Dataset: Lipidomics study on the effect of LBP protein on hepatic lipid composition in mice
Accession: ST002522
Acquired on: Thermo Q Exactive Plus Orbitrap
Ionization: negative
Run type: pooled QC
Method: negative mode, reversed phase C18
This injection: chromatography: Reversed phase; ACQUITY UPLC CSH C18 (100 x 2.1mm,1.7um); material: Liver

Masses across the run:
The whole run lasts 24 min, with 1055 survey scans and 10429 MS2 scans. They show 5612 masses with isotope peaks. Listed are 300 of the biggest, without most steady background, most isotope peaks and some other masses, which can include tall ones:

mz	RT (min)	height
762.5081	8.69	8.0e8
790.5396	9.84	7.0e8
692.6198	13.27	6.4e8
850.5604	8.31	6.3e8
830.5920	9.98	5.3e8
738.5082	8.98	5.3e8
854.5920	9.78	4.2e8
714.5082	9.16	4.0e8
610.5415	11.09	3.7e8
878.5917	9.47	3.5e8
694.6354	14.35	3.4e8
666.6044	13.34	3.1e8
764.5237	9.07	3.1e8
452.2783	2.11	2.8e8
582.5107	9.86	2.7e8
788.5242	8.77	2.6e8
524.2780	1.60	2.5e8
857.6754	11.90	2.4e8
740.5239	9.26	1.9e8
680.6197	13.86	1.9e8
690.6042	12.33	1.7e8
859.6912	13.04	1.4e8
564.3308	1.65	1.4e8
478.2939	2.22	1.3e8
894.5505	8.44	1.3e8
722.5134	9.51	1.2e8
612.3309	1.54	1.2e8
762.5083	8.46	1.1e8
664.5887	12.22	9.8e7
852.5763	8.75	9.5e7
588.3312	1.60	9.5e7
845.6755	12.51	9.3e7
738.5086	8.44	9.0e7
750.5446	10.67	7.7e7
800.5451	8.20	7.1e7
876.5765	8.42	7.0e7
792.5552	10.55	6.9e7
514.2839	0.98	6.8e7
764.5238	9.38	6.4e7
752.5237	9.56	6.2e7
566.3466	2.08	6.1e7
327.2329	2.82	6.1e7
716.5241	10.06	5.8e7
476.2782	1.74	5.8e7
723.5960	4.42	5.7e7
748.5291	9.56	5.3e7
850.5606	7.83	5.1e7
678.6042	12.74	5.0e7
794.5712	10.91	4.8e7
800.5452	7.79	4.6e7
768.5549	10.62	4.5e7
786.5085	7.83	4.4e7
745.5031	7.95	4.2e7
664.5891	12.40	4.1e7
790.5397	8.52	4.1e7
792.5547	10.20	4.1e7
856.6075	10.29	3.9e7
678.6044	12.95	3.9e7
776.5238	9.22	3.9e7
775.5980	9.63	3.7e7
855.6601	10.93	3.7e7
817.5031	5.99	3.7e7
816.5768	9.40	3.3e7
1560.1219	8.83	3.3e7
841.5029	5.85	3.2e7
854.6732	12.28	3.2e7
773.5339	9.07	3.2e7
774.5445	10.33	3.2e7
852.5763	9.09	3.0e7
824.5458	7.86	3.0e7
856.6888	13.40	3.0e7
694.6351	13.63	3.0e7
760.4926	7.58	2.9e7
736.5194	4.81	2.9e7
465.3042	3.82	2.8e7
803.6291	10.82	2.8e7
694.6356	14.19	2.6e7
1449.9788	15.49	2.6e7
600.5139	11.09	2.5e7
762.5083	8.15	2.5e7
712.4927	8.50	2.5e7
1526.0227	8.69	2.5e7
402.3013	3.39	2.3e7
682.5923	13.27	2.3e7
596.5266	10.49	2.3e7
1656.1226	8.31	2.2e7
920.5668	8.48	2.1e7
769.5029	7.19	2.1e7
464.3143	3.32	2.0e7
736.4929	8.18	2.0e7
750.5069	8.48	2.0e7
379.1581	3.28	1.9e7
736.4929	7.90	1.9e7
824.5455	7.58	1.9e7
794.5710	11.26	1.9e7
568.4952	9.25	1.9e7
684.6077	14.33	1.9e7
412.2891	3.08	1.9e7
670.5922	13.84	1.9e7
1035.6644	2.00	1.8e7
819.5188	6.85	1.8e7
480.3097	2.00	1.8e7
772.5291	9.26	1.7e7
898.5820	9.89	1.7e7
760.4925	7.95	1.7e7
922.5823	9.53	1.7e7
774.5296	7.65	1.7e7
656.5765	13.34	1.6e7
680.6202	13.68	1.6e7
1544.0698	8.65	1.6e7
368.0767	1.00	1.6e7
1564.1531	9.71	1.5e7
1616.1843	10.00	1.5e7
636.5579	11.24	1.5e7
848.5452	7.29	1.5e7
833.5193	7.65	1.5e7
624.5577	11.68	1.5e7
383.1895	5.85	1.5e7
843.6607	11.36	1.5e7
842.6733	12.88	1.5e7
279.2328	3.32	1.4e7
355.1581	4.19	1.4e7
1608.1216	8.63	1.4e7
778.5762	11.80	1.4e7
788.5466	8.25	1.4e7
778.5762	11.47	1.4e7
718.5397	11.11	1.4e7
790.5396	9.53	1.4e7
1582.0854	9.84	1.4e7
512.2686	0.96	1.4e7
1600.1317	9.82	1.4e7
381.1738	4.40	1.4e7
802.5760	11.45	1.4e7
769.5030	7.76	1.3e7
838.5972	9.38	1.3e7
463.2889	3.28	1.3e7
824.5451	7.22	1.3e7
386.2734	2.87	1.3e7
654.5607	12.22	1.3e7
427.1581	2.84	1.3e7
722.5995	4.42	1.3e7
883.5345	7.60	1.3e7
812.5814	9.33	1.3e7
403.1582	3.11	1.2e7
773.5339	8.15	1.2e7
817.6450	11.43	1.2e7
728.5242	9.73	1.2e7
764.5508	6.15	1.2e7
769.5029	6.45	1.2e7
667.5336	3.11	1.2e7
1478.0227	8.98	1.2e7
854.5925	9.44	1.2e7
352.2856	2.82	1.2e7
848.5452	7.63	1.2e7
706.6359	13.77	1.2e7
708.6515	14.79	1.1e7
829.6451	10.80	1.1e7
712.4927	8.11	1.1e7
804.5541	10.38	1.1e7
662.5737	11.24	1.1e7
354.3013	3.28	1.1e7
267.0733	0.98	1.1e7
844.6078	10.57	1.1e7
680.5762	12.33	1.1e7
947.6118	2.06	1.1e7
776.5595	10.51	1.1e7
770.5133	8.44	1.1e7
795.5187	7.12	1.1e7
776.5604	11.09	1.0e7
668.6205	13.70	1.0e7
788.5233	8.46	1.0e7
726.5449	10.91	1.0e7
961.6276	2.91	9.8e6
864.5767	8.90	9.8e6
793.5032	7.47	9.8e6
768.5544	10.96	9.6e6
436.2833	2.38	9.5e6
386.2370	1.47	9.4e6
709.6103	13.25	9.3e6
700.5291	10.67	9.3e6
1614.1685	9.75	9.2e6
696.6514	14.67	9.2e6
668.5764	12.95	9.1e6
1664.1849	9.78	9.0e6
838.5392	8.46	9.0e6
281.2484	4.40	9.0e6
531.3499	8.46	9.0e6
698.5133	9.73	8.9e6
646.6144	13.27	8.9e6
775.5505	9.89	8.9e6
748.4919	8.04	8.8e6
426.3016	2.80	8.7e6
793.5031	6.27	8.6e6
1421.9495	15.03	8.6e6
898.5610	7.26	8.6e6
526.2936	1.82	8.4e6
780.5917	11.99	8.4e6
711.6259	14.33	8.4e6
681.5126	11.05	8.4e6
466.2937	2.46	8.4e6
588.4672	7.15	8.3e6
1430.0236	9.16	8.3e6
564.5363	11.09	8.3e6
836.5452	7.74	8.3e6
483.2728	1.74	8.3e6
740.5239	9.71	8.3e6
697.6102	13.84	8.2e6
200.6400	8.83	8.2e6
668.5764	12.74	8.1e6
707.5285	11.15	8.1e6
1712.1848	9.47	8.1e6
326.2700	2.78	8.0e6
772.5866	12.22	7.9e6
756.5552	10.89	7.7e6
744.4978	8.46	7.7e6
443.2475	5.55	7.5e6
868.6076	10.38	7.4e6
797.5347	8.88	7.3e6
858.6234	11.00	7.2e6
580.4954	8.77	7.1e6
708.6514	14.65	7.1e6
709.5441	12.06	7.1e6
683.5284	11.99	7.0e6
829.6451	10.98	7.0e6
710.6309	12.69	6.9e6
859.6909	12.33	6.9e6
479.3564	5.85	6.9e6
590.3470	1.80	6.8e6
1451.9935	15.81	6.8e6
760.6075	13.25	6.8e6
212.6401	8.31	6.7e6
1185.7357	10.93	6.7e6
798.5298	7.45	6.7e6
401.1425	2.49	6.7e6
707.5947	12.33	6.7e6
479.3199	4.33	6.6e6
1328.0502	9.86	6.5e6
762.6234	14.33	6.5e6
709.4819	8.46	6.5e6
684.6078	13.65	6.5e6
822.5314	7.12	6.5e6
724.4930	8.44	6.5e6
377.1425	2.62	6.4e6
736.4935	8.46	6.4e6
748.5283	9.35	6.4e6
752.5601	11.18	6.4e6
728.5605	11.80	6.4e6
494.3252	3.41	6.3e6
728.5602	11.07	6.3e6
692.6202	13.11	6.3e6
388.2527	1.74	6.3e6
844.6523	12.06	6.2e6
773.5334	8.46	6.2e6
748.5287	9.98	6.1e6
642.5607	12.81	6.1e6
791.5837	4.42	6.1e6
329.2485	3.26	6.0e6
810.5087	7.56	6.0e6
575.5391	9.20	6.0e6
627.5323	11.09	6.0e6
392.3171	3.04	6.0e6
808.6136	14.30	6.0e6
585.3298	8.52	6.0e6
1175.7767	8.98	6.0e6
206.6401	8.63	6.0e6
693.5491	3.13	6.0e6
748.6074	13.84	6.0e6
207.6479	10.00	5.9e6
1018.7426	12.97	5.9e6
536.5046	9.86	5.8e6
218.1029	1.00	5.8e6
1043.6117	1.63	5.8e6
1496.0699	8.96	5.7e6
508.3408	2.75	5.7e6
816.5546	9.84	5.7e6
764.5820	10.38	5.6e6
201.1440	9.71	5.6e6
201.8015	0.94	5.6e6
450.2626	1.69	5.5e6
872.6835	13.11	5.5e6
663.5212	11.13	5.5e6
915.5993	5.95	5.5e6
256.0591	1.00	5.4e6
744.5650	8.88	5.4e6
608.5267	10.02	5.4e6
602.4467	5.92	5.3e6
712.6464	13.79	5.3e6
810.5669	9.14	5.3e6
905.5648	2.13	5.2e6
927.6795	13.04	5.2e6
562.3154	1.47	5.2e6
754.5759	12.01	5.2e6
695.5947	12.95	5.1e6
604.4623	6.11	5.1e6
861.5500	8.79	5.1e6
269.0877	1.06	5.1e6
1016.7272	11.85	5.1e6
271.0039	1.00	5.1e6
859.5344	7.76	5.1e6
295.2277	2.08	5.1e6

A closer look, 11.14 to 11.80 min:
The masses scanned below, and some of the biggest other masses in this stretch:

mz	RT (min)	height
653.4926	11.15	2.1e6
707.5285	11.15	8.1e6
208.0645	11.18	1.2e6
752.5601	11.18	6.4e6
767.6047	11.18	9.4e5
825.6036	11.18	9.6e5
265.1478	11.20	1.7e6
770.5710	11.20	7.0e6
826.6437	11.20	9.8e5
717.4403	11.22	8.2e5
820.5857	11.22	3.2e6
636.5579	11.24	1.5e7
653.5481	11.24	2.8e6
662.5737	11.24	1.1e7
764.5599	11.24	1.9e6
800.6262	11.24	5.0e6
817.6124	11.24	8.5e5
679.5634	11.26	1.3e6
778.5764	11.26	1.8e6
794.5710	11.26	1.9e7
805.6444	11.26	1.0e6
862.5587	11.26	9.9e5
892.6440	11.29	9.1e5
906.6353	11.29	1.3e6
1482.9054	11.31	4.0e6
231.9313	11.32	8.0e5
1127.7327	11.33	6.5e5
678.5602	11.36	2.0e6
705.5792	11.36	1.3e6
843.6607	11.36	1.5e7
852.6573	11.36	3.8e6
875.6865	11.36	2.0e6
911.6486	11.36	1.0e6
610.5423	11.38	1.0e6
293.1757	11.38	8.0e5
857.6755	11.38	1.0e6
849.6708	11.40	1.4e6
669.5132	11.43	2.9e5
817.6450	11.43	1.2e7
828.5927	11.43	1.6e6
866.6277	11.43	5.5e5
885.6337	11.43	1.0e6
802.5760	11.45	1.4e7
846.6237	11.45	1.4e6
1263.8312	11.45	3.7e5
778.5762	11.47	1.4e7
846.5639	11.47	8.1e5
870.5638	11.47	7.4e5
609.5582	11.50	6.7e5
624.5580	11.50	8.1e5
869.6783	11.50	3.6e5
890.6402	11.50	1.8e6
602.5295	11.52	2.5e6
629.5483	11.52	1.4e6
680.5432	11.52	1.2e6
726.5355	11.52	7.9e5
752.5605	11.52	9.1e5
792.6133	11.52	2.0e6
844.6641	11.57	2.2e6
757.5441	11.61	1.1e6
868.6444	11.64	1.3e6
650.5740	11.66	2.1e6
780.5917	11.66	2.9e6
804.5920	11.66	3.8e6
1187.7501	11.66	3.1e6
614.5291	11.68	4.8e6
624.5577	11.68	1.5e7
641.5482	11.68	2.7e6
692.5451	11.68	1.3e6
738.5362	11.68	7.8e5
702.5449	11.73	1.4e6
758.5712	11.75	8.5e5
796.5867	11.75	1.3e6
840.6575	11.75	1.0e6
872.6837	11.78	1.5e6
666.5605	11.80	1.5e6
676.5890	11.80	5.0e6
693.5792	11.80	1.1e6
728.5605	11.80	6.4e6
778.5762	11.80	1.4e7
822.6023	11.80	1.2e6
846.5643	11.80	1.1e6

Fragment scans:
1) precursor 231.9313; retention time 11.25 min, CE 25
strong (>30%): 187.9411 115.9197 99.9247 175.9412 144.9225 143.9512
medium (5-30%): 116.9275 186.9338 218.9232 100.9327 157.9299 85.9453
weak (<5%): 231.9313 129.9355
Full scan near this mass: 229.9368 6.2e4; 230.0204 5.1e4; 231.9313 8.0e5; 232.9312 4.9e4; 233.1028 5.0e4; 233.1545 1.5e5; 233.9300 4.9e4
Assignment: Likely inorganic or metal-containing ion.

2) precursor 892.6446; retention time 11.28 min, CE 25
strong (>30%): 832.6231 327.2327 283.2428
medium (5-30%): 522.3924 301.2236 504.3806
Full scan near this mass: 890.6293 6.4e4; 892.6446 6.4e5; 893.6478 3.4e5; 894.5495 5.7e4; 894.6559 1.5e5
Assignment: Likely the lipid PC O-42:6 (C50H90NO7P, [M+HCOO]-).
Annotated peaks: 832.6231 C49H87NO7P-; 522.3924 C27H57NO6P-; 504.3806 C27H55NO5P-; 327.2327 C22H31O2-; 283.2428 C21H31-

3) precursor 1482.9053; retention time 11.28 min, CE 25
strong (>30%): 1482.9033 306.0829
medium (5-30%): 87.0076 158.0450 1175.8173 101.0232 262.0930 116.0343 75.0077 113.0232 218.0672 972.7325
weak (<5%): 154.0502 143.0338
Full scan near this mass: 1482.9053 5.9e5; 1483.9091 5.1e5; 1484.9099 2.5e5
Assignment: [M-H]- of C73H133N3O27; a weak lead is CCCCCCCCCCCCCC=CC(O)C(COC1OC(CO)C(OC2OC(CO)C(OC3OC(CO)C(O)C(O)C3NC(C)=O)C(OC3(C(=O)O)CC(O)C(NC(=O)CO)C(C(O)C(O)CO)O3)C2O)C(O)C1O)NC(=O)CCCCCCCCCCCCCCCCCCCCCCC or something close to it.
Annotated peaks: 1482.9033 precursor; 306.0829 C11H16NO9-; 262.0930 C10H16NO7-; 218.0672 C8H12NO6-; 158.0450 C6H8NO4-; 154.0502 C7H8NO3-; 116.0343 C4H6NO3-
Candidates for C73H133N3O27 [M-H]-, with the chance of each: CCCCCCCCCCCCCC=CC(O)C(COC1OC(CO)C(OC2OC(CO)C(OC3OC(CO)C(O)C(O)C3NC(C)=O)C(OC3(C(=O)O)CC(O)C(NC(=O)CO)C(C(O)C(O)CO)O3)C2O)C(O)C1O)NC(=O)CCCCCCCCCCCCCCCCCCCCCCC: 0.18; not listed: 0.82

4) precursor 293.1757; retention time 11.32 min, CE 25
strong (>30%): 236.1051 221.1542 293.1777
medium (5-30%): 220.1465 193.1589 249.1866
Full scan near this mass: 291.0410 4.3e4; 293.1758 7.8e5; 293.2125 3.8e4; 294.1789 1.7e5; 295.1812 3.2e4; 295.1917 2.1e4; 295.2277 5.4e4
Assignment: Formula candidates: C17H25O4- 0.89. Assuming C17H25O4-: peaks explained: 249.1866 C16H25O2-, 221.1542 C14H21O2-, 193.1589 C13H21O-. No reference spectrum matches.

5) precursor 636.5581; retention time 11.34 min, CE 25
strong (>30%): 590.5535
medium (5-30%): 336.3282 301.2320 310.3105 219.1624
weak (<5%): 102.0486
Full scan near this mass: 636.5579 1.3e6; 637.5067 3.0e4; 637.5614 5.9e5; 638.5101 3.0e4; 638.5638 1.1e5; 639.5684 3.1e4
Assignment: The ion is C39H74NO5-.

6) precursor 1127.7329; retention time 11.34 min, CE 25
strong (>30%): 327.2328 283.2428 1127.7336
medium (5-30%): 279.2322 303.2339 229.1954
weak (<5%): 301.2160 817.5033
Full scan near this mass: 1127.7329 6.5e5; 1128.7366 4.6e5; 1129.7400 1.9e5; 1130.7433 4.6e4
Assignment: [M-H]- of C68H105O11P; a weak lead is CCC=CCC=CCC=CCC=CCC=CCC=CCCC(=O)OCC(COP(=O)(O)OCC(CO)OC(=O)CCCCCCCC=CCC=CCCCCC)OC(=O)CCC=CCC=CCC=CCC=CCC=CCC=CCC or something close to it.
Annotated peaks: 1127.7336 precursor; 327.2328 C22H31O2-; 283.2428 C21H31-; 279.2322 C18H31O2-; 229.1954 C17H25-
Candidates for C68H105O11P [M-H]-, with the chance of each: CCC=CCC=CCC=CCC=CCC=CCC=CCCC(=O)OCC(COP(=O)(O)OCC(CO)OC(=O)CCCCCCCC=CCC=CCCCCC)OC(=O)CCC=CCC=CCC=CCC=CCC=CCC=CCC: 0.28; CCC=CCC=CCC=CCC=CCC=CCC=CCCC(=O)OCC(COP(=O)(O)OCC(CO)OC(=O)CCCCCCC=CCC=CCC=CCC=CCC)OC(=O)CCCCCCC=CCC=CCC=CCC=CCC: 0.08; CCC=CCC=CCC=CCC=CCC=CCC=CCCC(=O)OC(CO)COP(=O)(O)OCC(COC(=O)CCCCCCCC=CCC=CCCCCC)OC(=O)CCC=CCC=CCC=CCC=CCC=CCC=CCC: 0.06; CCC=CCC=CCC=CCC=CCC=CCC=CCCC(=O)OC(COC(=O)CCCCCCC=CCC=CCC=CCC=CCC)COP(=O)(O)OCC(CO)OC(=O)CCCCCCC=CCC=CCC=CCC=CCC: 0.03; not listed: 0.55

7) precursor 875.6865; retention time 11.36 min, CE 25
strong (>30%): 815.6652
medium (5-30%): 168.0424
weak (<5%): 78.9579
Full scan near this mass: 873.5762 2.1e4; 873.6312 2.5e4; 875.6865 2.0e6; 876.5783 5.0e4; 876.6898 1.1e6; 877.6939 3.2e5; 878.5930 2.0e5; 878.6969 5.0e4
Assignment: Likely the lipid SM 42:1;O3 (C47H95N2O7P, [M+HCOO]-).
Annotated peaks: 815.6652 C46H92N2O7P-; 168.0424 C4H11NO4P-

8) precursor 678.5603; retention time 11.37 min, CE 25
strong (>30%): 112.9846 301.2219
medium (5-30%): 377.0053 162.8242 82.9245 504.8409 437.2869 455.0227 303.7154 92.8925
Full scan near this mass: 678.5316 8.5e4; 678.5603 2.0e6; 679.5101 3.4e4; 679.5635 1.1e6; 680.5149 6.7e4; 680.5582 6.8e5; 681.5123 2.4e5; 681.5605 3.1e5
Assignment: Likely inorganic or metal-containing ion.

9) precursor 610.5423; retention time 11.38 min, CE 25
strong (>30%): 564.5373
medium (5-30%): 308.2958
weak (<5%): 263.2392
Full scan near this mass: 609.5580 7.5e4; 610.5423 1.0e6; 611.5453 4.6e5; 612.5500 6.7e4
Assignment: The ion is C37H72NO5-. Likely class: Sphingolipids. This scan alone may not settle the call.
Annotated peaks: 564.5373 C36H70NO3-; 308.2958 C20H38NO-

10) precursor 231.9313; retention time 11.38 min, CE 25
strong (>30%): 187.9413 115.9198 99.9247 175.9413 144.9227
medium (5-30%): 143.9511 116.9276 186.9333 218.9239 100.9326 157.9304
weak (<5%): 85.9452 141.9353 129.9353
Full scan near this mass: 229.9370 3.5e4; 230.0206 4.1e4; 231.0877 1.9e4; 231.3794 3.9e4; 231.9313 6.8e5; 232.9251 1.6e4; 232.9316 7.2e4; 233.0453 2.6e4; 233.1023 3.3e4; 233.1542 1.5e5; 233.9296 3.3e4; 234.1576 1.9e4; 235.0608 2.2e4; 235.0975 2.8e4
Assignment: Likely inorganic or metal-containing ion.

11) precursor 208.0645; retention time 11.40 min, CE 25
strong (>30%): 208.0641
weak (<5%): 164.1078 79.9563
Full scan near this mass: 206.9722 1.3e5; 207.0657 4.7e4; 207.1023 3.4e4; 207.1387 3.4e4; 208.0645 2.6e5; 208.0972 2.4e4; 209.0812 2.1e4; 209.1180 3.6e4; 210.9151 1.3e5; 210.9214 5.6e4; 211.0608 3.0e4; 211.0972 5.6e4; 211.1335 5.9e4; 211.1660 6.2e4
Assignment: Best ion formula, uncertain: C7H14NO4S-. This scan alone may not settle the call.

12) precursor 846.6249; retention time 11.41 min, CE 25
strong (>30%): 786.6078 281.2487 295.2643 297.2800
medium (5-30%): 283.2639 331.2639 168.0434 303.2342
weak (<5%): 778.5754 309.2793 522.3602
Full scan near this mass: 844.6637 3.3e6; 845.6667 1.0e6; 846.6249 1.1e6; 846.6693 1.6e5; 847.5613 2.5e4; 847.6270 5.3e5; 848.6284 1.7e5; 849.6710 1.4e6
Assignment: The ion is C46H89NO10P-. Likely class: Glycerophospholipids.
Annotated peaks: 778.5754 C45H81NO7P-; 331.2639 C22H35O2-; 309.2793 C20H37O2-; 297.2800 C19H37O2-; 295.2643 C19H35O2-; 283.2639 C18H35O2-; 281.2487 C18H33O2-; 168.0434 C4H11NO4P-

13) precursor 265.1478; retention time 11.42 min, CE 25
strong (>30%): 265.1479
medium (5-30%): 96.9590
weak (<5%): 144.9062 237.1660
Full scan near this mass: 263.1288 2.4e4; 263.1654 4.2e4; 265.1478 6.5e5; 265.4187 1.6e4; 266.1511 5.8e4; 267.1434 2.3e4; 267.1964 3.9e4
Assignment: Best ion formula, uncertain: C12H25O4S-.

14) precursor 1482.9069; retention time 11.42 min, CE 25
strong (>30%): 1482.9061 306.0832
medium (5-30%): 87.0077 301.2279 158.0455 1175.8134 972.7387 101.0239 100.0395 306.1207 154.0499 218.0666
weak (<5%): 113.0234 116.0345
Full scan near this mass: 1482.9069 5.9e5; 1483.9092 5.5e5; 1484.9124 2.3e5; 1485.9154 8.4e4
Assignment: No formula scored well. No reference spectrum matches.

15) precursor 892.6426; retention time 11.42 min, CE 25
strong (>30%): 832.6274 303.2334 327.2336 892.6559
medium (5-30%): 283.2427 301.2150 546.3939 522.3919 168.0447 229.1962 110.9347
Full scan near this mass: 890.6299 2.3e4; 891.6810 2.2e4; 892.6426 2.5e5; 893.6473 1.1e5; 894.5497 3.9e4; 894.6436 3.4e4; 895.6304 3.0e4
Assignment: The ion is C51H91NO9P-. Likely class: Glycerophospholipids.
Annotated peaks: 546.3939 C29H57NO6P-; 522.3919 C27H57NO6P-; 327.2336 C22H31O2-; 303.2334 C20H31O2-; 283.2427 C21H31-; 229.1962 C17H25-; 168.0447 C11H6NO-

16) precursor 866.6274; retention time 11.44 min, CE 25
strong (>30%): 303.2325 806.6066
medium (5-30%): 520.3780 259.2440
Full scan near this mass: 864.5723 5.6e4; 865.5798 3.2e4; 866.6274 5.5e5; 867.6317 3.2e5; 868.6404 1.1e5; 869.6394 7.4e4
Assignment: A weak lead: PC O-40:5, C48H88NO7P, [M+HCOO]-.
Annotated peaks: 806.6066 C47H85NO7P-; 520.3780 C27H55NO6P-; 303.2325 C20H31O2-

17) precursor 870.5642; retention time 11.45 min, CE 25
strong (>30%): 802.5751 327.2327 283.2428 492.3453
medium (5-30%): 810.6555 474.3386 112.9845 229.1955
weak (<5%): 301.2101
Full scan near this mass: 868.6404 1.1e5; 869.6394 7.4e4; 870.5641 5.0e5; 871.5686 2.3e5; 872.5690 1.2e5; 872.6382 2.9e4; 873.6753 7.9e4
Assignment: A weak lead: PE O-42:7, C47H82NO7P, [M-H+HCOONa]-. Another ion of the same compound would help confirm this.
Annotated peaks: 802.5751 C47H81NO7P-; 474.3386 C32H44NO2-; 327.2327 C22H31O2-; 283.2428 C21H31-; 229.1955 C17H25-

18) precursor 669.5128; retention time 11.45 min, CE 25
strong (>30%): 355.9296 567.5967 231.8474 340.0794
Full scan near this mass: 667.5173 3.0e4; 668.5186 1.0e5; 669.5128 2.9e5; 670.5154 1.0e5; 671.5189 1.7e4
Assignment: Likely inorganic or metal-containing ion.

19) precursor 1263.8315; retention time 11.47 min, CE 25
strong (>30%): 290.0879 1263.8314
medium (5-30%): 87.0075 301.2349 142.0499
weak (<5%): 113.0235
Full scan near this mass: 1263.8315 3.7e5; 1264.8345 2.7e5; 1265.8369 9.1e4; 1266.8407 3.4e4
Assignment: Ion C65H119N2O21-, likely [M-H]- of C65H120N2O21; structure open.
Annotated peaks: 1263.8314 precursor; 290.0879 C11H16NO8-; 142.0499 C6H8NO3-; 113.0235 C5H5O3-
Candidates for C65H120N2O21 [M-H]-, with the chance of each: GM3 d18:1/24:0, CCCCCCCCCCCCCC=CC(O)C(COC1OC(CO)C(OC2OC(CO)C(O)C(OC3(C(=O)O)CC(O)C(NC(C)=O)C(C(O)C(O)CO)O3)C2O)C(O)C1O)NC(=O)CCCCCCCCCCCCCCCCCCCCCCC: 0.28; GM3 d20:1/22:0, CCCCCCCCCCCCCCCC=CC(O)C(COC1OC(CO)C(OC2OC(CO)C(O)C(OC3(C(=O)O)CC(O)C(NC(C)=O)C(C(O)C(O)CO)O3)C2O)C(O)C1O)NC(=O)CCCCCCCCCCCCCCCCCCCCC: 0.10; not listed: 0.62

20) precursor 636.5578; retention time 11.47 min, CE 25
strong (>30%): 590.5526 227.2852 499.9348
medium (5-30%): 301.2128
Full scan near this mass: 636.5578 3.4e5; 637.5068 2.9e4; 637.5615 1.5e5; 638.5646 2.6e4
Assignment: The ion is C39H74NO5-. Much of the strong signal is not assigned to this ion.

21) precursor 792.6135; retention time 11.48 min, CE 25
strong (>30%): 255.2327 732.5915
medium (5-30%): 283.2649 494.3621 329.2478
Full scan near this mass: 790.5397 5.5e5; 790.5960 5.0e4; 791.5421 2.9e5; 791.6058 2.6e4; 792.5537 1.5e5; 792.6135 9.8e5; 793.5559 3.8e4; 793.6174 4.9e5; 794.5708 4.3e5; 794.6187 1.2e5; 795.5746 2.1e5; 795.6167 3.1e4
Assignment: A weak lead: PC O-34:0, C42H86NO7P, [M+HCOO]-.
Annotated peaks: 732.5915 C41H83NO7P-; 494.3621 C25H53NO6P-; 329.2478 C22H33O2-; 283.2649 C18H35O2-; 255.2327 C16H31O2-

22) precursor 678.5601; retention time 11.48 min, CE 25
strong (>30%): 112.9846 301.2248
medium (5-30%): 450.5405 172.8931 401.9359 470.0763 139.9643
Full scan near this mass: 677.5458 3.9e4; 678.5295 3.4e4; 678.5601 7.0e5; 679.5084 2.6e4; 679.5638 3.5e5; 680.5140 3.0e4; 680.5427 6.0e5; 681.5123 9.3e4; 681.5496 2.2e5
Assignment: Likely inorganic or metal-containing ion.

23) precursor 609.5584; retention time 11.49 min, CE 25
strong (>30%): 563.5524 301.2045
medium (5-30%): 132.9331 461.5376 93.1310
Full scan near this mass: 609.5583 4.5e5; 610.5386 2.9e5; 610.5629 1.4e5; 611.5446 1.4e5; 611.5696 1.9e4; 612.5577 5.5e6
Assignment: Best ion formula, uncertain: C37H73N2O4-. Likely class: Fatty Acyls.
Annotated peaks: 563.5524 C36H71N2O2-

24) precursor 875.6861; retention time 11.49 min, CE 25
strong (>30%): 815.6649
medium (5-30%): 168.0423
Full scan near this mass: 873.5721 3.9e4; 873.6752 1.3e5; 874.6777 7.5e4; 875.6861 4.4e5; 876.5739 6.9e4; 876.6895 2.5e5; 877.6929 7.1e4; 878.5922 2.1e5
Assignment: Likely the lipid SM 42:1;O3 (C47H95N2O7P, [M+HCOO]-).
Annotated peaks: 815.6649 C46H92N2O7P-; 168.0423 C4H11NO4P-

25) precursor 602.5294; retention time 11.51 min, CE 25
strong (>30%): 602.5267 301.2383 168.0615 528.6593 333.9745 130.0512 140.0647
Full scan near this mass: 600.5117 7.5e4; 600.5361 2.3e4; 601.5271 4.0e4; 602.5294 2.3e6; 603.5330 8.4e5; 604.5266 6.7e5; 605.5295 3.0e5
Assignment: Best ion formula, uncertain: C36H73ClNO3-. Another ion of the same compound would help confirm this.

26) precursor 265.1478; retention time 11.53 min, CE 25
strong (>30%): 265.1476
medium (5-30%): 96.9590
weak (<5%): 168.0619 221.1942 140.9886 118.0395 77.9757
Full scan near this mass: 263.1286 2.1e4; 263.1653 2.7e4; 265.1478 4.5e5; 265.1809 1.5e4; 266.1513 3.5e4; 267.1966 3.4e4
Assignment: Ion C12H25O4S-, likely [M-H]- of C12H26O4S; structure open. Likely class: Organic sulfuric acids and derivatives. This scan alone may not settle the call.
Annotated peaks: 265.1476 precursor; 168.0619 C9H12OS-•; 96.9590 HO4S-
Candidates for C12H26O4S [M-H]-, with the chance of each: Dodecyl sulfate, CCCCCCCCCCCCOS(=O)(=O)O: 0.29; dodecan-5-yl hydrogen sulfate, CCCCCCCC(CCCC)OS(=O)(=O)O: 0.03; dodecan-4-yl hydrogen sulfate, CCCCCCCCC(CCC)OS(=O)(=O)O: 0.03; not listed: 0.65

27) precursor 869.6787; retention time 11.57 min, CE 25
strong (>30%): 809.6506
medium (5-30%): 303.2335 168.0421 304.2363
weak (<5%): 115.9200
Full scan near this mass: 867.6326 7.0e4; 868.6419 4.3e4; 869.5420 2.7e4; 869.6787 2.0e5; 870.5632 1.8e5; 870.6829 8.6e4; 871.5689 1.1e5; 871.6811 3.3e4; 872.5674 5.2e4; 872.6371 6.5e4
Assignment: Best ion formula, uncertain: C49H94N2O8P-.

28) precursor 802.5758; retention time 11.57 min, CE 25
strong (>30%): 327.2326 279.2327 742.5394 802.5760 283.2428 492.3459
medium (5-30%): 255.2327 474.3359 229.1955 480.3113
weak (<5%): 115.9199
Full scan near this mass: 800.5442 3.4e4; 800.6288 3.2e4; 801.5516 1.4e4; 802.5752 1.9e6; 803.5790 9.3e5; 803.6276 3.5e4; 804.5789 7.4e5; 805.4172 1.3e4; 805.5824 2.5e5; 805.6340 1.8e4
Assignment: Appears at about the same time as scan 17, and together they fit one molecule, C47H82NO7P, as [M-H+HCOONa]- there and [M-H]- here. So this ion is probably C47H81NO7P-.
Annotated peaks: 802.5760 precursor; 492.3459 C25H51NO6P-; 480.3113 C30H42NO4-; 474.3359 C25H49NO5P-; 327.2326 C22H31O2-; 283.2428 C21H31-; 279.2327 C18H31O2-; 255.2327 C16H31O2-; 229.1955 C17H25-

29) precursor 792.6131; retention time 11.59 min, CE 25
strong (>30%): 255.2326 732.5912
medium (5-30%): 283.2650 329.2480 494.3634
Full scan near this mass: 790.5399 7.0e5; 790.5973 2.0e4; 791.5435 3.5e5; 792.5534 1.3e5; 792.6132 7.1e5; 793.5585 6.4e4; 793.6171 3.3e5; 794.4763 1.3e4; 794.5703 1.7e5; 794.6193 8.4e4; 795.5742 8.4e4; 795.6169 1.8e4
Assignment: A weak lead: PC O-34:0, C42H86NO7P, [M+HCOO]-.
Annotated peaks: 732.5912 C41H83NO7P-; 329.2480 C22H33O2-; 255.2326 C16H31O2-

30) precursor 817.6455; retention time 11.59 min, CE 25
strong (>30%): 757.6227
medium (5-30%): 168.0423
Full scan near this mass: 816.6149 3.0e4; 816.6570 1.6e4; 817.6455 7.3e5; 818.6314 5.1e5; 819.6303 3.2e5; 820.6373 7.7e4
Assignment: Lipid SM 39:1;O2 (C44H89N2O6P, [M+HCOO]-); chains and positions are not fixed.
Annotated peaks: 757.6227 C43H86N2O6P-; 168.0423 C4H11NO4P-

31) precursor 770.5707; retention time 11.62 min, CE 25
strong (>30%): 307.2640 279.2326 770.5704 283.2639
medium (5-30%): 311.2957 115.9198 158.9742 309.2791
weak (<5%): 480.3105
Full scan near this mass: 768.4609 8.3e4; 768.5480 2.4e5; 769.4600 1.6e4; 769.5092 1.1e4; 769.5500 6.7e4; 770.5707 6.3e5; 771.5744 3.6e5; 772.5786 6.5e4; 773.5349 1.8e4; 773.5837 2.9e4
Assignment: phosphatidylethanolamine; PE 18:0_20:2; C43H82NO8P; [M-H]-. Double-bond positions are not determined.
Annotated peaks: 770.5704 precursor; 480.3105 C23H47NO7P-; 311.2957 C20H39O2-; 309.2791 C20H37O2-; 307.2640 C20H35O2-; 283.2639 C18H35O2-; 279.2326 C18H31O2-

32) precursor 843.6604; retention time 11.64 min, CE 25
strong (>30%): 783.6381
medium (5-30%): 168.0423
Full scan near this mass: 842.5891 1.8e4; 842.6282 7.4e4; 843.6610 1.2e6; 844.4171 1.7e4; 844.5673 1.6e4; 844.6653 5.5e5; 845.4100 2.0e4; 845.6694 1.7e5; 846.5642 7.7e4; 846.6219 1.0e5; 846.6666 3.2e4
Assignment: Level 3: SM 41:2;O2 | C46H91N2O6P | [M+HCOO]-.
Annotated peaks: 783.6381 C45H88N2O6P-; 168.0423 C4H11NO4P-

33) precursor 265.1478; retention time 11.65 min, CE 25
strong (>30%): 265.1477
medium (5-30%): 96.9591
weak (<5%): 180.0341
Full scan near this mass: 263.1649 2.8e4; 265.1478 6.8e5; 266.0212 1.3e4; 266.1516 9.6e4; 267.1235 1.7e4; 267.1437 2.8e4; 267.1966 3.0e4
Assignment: Ion C12H25O4S-, likely [M-H]- of C12H26O4S; structure open. This scan alone may not settle the call.
Annotated peaks: 265.1477 precursor; 96.9591 HO4S-
Candidates for C12H26O4S [M-H]-, with the chance of each: Dodecyl sulfate, CCCCCCCCCCCCOS(=O)(=O)O: 0.29; dodecan-5-yl hydrogen sulfate, CCCCCCCC(CCCC)OS(=O)(=O)O: 0.03; dodecan-4-yl hydrogen sulfate, CCCCCCCCC(CCC)OS(=O)(=O)O: 0.03; not listed: 0.65

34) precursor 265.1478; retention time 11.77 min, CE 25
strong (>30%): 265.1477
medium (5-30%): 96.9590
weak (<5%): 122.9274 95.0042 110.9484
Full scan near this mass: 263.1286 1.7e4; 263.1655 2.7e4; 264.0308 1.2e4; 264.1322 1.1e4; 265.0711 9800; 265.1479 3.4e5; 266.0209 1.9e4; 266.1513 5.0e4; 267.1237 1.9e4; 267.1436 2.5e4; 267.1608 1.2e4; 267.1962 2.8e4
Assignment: Best ion formula, uncertain: C12H25O4S-.
Annotated peaks: 265.1477 precursor; 96.9590 HO4S-
Candidates for C12H26O4S [M-H]-, with the chance of each: Dodecyl sulfate, CCCCCCCCCCCCOS(=O)(=O)O: 0.34; not listed: 0.66

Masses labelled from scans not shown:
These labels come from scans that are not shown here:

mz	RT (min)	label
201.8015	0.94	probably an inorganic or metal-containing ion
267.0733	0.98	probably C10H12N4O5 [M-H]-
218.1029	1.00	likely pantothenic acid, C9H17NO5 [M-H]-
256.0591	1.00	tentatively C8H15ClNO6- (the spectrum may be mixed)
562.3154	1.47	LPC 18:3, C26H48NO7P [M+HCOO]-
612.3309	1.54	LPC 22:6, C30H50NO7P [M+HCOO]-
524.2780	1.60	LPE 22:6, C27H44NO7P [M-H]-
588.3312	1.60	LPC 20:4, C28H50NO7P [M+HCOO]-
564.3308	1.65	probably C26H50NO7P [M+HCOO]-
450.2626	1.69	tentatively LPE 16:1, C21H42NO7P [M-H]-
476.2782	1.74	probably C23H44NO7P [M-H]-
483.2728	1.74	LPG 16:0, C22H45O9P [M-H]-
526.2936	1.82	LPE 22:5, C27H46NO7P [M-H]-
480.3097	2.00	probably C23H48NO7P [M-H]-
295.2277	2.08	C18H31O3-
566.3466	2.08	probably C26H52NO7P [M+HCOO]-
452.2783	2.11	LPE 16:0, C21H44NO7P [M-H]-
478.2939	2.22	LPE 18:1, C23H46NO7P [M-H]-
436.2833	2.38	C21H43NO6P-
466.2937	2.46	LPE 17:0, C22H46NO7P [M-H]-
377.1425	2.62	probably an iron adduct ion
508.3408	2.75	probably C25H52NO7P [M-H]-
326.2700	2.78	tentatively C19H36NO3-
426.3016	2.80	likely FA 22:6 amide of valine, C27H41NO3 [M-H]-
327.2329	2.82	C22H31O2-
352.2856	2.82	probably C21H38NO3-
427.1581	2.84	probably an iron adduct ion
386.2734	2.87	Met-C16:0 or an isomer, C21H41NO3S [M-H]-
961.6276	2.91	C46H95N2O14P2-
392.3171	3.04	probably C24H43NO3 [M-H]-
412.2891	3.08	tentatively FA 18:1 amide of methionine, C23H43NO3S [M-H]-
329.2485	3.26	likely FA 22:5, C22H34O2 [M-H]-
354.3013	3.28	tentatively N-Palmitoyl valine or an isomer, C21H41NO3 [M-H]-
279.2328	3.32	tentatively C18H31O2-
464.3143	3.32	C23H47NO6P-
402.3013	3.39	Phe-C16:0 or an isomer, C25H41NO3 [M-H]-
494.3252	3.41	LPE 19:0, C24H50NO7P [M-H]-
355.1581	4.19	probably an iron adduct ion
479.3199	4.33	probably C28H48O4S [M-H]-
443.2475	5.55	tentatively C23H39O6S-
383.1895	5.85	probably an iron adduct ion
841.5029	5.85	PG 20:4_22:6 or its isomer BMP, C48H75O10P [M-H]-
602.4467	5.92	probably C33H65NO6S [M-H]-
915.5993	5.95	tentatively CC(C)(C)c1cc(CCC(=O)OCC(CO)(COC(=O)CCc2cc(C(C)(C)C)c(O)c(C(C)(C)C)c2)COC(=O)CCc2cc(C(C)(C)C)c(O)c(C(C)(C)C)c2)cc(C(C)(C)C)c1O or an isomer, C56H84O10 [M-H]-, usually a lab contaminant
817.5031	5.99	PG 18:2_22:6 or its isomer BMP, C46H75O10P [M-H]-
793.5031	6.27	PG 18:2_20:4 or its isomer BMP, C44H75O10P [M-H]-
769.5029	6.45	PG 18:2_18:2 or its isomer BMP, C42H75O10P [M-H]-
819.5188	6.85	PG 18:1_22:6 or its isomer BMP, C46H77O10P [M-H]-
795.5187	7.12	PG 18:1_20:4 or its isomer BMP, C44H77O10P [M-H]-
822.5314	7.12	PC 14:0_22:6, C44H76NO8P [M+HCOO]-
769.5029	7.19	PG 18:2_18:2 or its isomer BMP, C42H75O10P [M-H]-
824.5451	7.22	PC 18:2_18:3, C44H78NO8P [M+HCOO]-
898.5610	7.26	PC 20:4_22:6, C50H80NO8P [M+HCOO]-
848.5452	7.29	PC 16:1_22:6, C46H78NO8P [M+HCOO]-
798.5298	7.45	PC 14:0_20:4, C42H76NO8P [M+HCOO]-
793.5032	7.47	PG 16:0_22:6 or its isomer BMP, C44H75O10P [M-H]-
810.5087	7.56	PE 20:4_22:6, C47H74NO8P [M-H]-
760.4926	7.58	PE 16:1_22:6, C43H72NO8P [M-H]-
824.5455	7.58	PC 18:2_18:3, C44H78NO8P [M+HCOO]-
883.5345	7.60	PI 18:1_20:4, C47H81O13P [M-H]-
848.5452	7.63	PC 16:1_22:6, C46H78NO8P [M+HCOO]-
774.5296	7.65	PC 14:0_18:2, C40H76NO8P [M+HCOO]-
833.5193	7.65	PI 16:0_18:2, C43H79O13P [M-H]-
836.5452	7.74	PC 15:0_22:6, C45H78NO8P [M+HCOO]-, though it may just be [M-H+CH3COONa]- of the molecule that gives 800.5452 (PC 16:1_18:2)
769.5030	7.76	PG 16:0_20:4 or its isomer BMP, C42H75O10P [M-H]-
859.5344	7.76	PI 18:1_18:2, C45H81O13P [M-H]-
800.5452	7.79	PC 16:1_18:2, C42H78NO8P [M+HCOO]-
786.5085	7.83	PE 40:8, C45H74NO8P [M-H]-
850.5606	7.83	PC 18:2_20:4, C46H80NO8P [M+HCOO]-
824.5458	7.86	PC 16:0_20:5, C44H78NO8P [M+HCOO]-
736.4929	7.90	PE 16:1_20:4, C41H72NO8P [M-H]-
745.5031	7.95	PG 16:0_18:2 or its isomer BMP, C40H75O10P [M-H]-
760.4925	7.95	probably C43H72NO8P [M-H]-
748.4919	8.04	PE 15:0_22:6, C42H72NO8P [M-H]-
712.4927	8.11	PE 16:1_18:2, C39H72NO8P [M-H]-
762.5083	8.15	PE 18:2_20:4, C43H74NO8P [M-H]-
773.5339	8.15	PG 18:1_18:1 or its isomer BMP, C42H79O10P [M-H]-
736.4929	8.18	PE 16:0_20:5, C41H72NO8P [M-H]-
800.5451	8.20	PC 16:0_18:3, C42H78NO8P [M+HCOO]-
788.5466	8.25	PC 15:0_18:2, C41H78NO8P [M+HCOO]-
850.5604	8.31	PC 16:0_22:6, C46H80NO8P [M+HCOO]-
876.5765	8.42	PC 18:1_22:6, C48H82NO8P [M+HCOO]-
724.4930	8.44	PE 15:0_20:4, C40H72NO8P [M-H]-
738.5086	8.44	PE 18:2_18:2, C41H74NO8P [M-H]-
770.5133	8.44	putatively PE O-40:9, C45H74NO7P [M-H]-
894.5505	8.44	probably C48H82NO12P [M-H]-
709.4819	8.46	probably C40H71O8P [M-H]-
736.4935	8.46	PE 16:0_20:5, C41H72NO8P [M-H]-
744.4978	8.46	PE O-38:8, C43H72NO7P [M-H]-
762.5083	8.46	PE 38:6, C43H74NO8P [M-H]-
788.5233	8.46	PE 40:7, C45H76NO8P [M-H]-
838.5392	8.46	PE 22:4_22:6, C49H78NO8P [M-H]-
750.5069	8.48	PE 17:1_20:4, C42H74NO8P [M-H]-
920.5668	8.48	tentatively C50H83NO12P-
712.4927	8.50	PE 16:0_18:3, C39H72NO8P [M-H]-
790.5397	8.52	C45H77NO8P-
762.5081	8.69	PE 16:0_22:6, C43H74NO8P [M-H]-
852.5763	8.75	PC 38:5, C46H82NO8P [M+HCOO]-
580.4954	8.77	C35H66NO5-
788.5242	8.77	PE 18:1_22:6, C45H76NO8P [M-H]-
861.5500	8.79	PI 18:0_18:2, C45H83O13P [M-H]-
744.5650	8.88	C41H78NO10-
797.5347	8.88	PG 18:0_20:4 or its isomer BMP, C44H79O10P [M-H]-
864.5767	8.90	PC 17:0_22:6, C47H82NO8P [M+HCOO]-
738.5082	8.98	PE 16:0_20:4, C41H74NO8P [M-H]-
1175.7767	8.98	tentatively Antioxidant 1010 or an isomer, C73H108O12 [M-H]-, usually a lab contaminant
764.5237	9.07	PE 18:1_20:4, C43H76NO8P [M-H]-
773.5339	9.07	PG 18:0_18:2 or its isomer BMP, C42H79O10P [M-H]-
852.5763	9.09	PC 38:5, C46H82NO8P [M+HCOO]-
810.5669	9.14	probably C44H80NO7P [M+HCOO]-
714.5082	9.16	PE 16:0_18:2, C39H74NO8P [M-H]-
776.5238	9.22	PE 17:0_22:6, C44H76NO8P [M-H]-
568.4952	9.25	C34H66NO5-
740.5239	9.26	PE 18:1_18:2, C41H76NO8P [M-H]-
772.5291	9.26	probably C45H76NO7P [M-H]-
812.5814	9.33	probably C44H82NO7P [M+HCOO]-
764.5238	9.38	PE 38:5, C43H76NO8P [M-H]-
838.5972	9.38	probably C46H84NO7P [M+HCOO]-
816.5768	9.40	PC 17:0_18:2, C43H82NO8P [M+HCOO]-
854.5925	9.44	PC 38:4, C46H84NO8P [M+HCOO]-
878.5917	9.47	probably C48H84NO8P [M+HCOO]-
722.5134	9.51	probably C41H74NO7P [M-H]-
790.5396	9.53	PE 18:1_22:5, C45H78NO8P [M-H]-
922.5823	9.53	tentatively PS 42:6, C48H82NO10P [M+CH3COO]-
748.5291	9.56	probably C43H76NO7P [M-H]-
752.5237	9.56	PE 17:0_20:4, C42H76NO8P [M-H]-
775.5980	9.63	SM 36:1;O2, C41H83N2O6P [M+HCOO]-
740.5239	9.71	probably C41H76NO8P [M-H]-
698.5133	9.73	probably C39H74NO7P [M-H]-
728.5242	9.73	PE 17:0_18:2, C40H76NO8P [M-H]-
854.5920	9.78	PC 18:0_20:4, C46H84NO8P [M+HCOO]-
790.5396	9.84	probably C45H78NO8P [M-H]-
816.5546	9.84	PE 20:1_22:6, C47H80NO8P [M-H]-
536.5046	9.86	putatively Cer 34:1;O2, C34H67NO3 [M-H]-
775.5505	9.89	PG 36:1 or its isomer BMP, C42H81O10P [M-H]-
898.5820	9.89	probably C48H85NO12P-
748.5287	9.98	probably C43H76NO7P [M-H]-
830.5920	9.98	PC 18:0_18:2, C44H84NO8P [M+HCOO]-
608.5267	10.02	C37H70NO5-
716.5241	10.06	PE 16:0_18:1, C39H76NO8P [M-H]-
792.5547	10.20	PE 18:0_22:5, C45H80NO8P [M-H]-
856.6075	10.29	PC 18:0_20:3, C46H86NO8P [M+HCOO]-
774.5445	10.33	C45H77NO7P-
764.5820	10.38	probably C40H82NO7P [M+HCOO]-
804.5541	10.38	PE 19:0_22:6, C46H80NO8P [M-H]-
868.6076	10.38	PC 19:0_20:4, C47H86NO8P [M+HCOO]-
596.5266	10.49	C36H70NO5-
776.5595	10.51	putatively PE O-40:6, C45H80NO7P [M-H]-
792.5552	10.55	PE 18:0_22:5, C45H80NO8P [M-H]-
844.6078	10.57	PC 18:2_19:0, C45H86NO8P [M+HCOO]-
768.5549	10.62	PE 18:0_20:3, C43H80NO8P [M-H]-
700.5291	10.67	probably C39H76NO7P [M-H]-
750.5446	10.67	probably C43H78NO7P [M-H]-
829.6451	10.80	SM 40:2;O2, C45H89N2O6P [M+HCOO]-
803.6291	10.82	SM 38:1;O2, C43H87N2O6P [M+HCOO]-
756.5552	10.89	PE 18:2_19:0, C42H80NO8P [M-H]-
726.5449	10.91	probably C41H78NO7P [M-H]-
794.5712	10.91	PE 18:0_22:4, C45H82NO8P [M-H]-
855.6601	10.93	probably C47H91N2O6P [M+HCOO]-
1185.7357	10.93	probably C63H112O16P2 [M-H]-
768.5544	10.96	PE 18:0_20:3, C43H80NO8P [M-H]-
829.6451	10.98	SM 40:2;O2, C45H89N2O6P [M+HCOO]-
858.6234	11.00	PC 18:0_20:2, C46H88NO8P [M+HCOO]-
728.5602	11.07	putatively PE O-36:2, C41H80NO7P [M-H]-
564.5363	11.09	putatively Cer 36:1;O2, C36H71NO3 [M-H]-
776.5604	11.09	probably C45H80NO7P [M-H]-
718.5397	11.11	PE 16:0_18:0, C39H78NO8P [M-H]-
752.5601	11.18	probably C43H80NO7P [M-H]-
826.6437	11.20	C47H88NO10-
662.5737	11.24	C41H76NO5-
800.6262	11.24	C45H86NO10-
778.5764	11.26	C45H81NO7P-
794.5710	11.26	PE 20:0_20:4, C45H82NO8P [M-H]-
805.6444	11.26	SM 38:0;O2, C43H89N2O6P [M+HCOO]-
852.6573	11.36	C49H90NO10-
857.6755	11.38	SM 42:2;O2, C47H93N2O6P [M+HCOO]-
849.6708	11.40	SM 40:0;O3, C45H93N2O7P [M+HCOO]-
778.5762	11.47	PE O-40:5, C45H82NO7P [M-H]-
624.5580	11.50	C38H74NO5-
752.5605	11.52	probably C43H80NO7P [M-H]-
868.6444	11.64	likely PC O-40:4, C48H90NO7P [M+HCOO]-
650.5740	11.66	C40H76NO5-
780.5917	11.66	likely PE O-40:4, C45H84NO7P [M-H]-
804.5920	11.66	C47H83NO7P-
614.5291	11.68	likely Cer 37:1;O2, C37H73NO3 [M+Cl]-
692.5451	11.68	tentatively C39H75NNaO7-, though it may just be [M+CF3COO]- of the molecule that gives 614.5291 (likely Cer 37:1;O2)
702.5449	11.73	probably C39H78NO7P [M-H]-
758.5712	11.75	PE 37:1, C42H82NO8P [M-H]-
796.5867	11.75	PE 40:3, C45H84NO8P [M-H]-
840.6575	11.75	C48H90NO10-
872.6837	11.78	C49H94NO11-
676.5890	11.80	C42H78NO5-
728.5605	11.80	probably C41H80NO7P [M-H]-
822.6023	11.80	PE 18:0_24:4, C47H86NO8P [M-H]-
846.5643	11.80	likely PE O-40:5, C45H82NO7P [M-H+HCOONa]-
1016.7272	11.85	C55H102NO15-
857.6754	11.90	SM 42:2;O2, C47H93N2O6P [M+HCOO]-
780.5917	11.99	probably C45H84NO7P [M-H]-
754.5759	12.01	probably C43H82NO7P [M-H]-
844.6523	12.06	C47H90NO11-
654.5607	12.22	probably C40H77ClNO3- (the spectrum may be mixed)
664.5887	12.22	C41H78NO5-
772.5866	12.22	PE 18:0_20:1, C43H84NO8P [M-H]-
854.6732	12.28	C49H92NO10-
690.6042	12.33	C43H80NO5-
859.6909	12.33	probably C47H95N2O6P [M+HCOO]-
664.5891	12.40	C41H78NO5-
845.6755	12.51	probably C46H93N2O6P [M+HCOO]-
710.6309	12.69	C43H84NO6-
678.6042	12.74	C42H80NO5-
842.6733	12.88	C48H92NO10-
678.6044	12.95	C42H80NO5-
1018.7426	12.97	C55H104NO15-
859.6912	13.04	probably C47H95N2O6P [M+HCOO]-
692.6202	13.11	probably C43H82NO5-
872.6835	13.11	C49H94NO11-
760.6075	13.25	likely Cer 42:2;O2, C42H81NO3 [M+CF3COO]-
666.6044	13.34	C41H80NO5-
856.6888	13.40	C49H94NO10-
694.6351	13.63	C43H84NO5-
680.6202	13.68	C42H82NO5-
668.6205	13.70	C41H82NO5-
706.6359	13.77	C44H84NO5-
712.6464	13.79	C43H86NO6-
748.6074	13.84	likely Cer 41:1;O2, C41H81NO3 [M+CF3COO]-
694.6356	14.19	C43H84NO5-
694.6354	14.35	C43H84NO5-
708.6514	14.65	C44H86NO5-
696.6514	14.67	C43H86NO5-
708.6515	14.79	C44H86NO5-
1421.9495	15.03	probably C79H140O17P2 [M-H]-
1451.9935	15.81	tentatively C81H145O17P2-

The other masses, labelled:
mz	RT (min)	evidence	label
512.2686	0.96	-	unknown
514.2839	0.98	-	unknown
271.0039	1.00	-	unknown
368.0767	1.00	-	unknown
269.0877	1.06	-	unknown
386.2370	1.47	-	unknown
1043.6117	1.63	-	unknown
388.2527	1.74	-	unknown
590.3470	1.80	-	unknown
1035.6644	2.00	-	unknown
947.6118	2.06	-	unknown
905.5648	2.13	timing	probably [2M-H]- of the molecule that gives 452.2783 (LPE 16:0)
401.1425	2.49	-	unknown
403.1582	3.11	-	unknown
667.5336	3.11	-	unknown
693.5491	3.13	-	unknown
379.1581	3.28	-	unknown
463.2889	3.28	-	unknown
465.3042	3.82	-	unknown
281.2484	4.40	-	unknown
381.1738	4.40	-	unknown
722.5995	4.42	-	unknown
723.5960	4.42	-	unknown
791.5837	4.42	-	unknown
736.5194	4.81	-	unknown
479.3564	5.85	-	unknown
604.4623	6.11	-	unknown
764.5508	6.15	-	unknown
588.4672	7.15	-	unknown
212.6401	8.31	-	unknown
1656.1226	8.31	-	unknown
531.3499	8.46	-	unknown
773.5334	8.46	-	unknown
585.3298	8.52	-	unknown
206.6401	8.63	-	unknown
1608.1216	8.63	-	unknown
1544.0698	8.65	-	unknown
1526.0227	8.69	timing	probably [2M-H]- of the molecule that gives 762.5081 (PE 16:0_22:6)
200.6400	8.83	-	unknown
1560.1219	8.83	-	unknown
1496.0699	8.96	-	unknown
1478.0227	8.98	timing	probably [2M-H]- of the molecule that gives 738.5082 (PE 16:0_20:4)
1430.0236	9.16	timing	probably [2M-H]- of the molecule that gives 714.5082 (PE 16:0_18:2)
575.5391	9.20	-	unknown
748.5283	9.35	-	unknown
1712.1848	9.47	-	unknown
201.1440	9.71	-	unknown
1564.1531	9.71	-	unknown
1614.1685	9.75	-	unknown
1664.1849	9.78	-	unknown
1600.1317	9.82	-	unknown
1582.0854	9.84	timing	probably [2M-H]- of the molecule that gives 790.5396 (C45H78NO8P)
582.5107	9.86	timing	probably [M+HCOO]- of the molecule that gives 536.5046 (putatively Cer 34:1;O2)
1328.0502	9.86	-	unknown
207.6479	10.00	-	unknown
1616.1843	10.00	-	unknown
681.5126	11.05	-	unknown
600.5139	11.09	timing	probably [M+Cl]- of the molecule that gives 564.5363 (putatively Cer 36:1;O2)
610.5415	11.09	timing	probably [M+HCOO]- of the molecule that gives 564.5363 (putatively Cer 36:1;O2)
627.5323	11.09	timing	probably [M+NO3]- of the molecule that gives 564.5363 (putatively Cer 36:1;O2)
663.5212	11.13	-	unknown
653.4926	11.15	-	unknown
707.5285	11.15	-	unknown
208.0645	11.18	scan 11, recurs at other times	tentatively C7H14NO4S- (perhaps background, or a peak's tail)
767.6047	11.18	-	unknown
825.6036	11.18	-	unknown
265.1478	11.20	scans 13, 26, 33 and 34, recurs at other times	probably C12H26O4S [M-H]- (perhaps background, or a peak's tail)
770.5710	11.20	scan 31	PE 18:0_20:2, C43H82NO8P [M-H]-
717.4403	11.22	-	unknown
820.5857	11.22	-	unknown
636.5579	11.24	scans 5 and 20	probably C39H74NO5-
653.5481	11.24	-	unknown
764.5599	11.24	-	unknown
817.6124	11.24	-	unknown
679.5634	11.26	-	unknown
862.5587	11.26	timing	probably [M-H+HCOONa]- of the molecule that gives 794.5710 (PE 20:0_20:4)
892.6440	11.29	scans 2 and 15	likely PC O-42:6, C50H90NO7P [M+HCOO]-
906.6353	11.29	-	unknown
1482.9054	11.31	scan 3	tentatively CCCCCCCCCCCCCC=CC(O)C(COC1OC(CO)C(OC2OC(CO)C(OC3OC(CO)C(O)C(O)C3NC(C)=O)C(OC3(C(=O)O)CC(O)C(NC(=O)CO)C(C(O)C(O)CO)O3)C2O)C(O)C1O)NC(=O)CCCCCCCCCCCCCCCCCCCCCCC or an isomer, C73H133N3O27 [M-H]-
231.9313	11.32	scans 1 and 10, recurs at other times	probably an inorganic or metal-containing ion (perhaps background, or a peak's tail)
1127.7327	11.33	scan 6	tentatively CCC=CCC=CCC=CCC=CCC=CCC=CCCC(=O)OCC(COP(=O)(O)OCC(CO)OC(=O)CCCCCCCC=CCC=CCCCCC)OC(=O)CCC=CCC=CCC=CCC=CCC=CCC=CCC or an isomer, C68H105O11P [M-H]-
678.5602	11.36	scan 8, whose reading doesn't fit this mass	unknown
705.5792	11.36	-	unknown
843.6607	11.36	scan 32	SM 41:2;O2, C46H91N2O6P [M+HCOO]-
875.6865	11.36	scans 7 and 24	likely SM 42:1;O3, C47H95N2O7P [M+HCOO]-
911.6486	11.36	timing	probably [M+HCOO+HCOONa]- of the molecule that gives 843.6607 (SM 41:2;O2)
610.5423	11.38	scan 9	probably C37H72NO5-
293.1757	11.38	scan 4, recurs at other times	unknown (perhaps background, or a peak's tail)
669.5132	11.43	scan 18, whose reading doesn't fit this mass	unknown
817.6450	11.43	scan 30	SM 39:1;O2, C44H89N2O6P [M+HCOO]-
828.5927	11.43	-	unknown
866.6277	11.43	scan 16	tentatively PC O-40:5, C48H88NO7P [M+HCOO]-
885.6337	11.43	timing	probably [M+HCOO+HCOONa]- of the molecule that gives 817.6450 (SM 39:1;O2)
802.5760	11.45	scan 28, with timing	probably [M-H]- of the molecule that gives 870.5638 (tentatively PE O-42:7)
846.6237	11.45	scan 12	C46H89NO10P-
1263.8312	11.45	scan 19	probably C65H120N2O21 [M-H]-
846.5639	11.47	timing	probably [M-H+HCOONa]- of the molecule that gives 778.5762 (PE O-40:5)
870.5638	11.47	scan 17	tentatively PE O-42:7, C47H82NO7P [M-H+HCOONa]-
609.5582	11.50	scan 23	tentatively C37H73N2O4-
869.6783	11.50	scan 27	tentatively C49H94N2O8P-
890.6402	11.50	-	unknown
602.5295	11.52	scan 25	tentatively C36H73ClNO3-, which with 629.5483 and 680.5432 fits [M+Cl]- of C36H73NO3
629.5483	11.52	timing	probably [M+NO3]- of the molecule that gives 602.5295 (tentatively C36H73NO3)
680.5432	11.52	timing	probably [M+CF3COO]- of the molecule that gives 602.5295 (tentatively C36H73NO3)
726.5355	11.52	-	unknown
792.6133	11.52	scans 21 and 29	tentatively PC O-34:0, C42H86NO7P [M+HCOO]-
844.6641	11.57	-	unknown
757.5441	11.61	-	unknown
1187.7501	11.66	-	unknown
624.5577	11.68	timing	probably [M+HCOO]- of the molecule that gives 614.5291 (likely Cer 37:1;O2)
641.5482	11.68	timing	probably [M+NO3]- of the molecule that gives 614.5291 (likely Cer 37:1;O2)
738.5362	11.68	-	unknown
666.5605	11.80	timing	probably [M+Cl]- of the molecule that gives 676.5890 (C41H77NO3)
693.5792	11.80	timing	probably [M+NO3]- of the molecule that gives 676.5890 (C41H77NO3)
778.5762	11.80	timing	probably [M-H]- of the molecule that gives 846.5643 (likely PE O-40:5)
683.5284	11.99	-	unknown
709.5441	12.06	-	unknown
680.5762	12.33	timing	probably [M+Cl]- of the molecule that gives 690.6042 (C42H79NO3)
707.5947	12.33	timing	probably [M+NO3]- of the molecule that gives 690.6042 (C42H79NO3)
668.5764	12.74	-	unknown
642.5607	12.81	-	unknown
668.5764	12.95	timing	probably [M+Cl]- of the molecule that gives 678.6044 (C41H79NO3)
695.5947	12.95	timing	probably [M+NO3]- of the molecule that gives 678.6044 (C41H79NO3)
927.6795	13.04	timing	probably [M+HCOO+HCOONa]- of the molecule that gives 859.6912 (C47H95N2O6P)
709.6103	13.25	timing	probably [M+NO3]- of the molecule that gives 760.6075 (likely Cer 42:2;O2)
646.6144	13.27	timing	probably [M-H]- of the molecule that gives 760.6075 (likely Cer 42:2;O2)
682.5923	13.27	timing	probably [M+Cl]- of the molecule that gives 760.6075 (likely Cer 42:2;O2)
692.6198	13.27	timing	probably [M+HCOO]- of the molecule that gives 760.6075 (likely Cer 42:2;O2)
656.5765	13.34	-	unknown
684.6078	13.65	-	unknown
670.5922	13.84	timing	probably [M+Cl]- of the molecule that gives 748.6074 (likely Cer 41:1;O2)
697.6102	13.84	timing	probably [M+NO3]- of the molecule that gives 748.6074 (likely Cer 41:1;O2)
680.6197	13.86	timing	probably [M+HCOO]- of the molecule that gives 748.6074 (likely Cer 41:1;O2)
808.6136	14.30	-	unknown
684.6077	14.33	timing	probably [M+Cl]- of the molecule that gives 694.6354 (C42H83NO3)
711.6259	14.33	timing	probably [M+NO3]- of the molecule that gives 694.6354 (C42H83NO3)
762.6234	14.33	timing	probably [M+HCOO+HCOONa]- of the molecule that gives 694.6354 (C42H83NO3)
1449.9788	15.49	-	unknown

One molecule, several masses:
- At 2.11 min, 2 masses probably come from one molecule, LPE 16:0 (C21H44NO7P): 452.2783 [M-H]- and 905.5648 [2M-H]-.
- At 8.69 min, 2 masses probably come from one molecule, PE 16:0_22:6 (C43H74NO8P): 762.5081 [M-H]- and 1526.0227 [2M-H]-.
- At 8.98 min, 2 masses probably come from one molecule, PE 16:0_20:4 (C41H74NO8P): 738.5082 [M-H]- and 1478.0227 [2M-H]-.
- At 9.16 min, 2 masses probably come from one molecule, PE 16:0_18:2 (C39H74NO8P): 714.5082 [M-H]- and 1430.0236 [2M-H]-.
- At 9.84 min, 2 masses probably come from one molecule, C45H78NO8P: 790.5396 [M-H]- and 1582.0854 [2M-H]-.
- At 9.86 min, 2 masses probably come from one molecule, putatively Cer 34:1;O2 (C34H67NO3): 536.5046 [M-H]- and 582.5107 [M+HCOO]-.
- At 11.09 min, 4 masses probably come from one molecule, putatively Cer 36:1;O2 (C36H71NO3): 564.5363 [M-H]-, 610.5415 [M+HCOO]-, 600.5139 [M+Cl]- and 627.5323 [M+NO3]-.
- At 11.26 min, 2 masses probably come from one molecule, PE 20:0_20:4 (C45H82NO8P): 794.5710 [M-H]- and 862.5587 [M-H+HCOONa]-.
- At 11.36 min, 2 masses probably come from one molecule, SM 41:2;O2 (C46H91N2O6P): 843.6607 [M+HCOO]- and 911.6486 [M+HCOO+HCOONa]-.
- At 11.43 min, 2 masses probably come from one molecule, SM 39:1;O2 (C44H89N2O6P): 817.6450 [M+HCOO]- and 885.6337 [M+HCOO+HCOONa]-.
- At 11.47 min, 2 masses probably come from one molecule, PE O-40:5 (C45H82NO7P): 778.5762 [M-H]- and 846.5639 [M-H+HCOONa]-.
- At 11.47 min, 2 masses probably come from one molecule, tentatively PE O-42:7 (C47H82NO7P): 870.5638 [M-H+HCOONa]- and 802.5760 [M-H]-.
- At 11.52 min, 3 masses probably come from one molecule, C36H73NO3: 602.5295 [M+Cl]-, 629.5483 [M+NO3]- and 680.5432 [M+CF3COO]-.
- At 11.68 min, 3 masses probably come from one molecule, likely Cer 37:1;O2 (C37H73NO3): 614.5291 [M+Cl]-, 624.5577 [M+HCOO]- and 641.5482 [M+NO3]-.
- At 11.80 min, 2 masses probably come from one molecule, likely PE O-40:5 (C45H82NO7P): 846.5643 [M-H+HCOONa]- and 778.5762 [M-H]-.
- At 11.80 min, 3 masses probably come from one molecule, C41H77NO3: 676.5890 [M+HCOO]-, 666.5605 [M+Cl]- and 693.5792 [M+NO3]-.
- At 12.33 min, 3 masses probably come from one molecule, C42H79NO3: 690.6042 [M+HCOO]-, 680.5762 [M+Cl]- and 707.5947 [M+NO3]-.
- At 12.95 min, 3 masses probably come from one molecule, C41H79NO3: 678.6044 [M+HCOO]-, 668.5764 [M+Cl]- and 695.5947 [M+NO3]-.
- At 13.04 min, 2 masses probably come from one molecule, C47H95N2O6P: 859.6912 [M+HCOO]- and 927.6795 [M+HCOO+HCOONa]-.
- At 13.25 min, 5 masses probably come from one molecule, likely Cer 42:2;O2 (C42H81NO3): 760.6075 [M+CF3COO]-, 646.6144 [M-H]-, 692.6198 [M+HCOO]-, 682.5923 [M+Cl]- and 709.6103 [M+NO3]-.
- At 13.84 min, 4 masses probably come from one molecule, likely Cer 41:1;O2 (C41H81NO3): 748.6074 [M+CF3COO]-, 680.6197 [M+HCOO]-, 670.5922 [M+Cl]- and 697.6102 [M+NO3]-.
- At 14.35 min, 4 masses probably come from one molecule, C42H83NO3: 694.6354 [M+HCOO]-, 684.6077 [M+Cl]-, 711.6259 [M+NO3]- and 762.6234 [M+HCOO+HCOONa]-.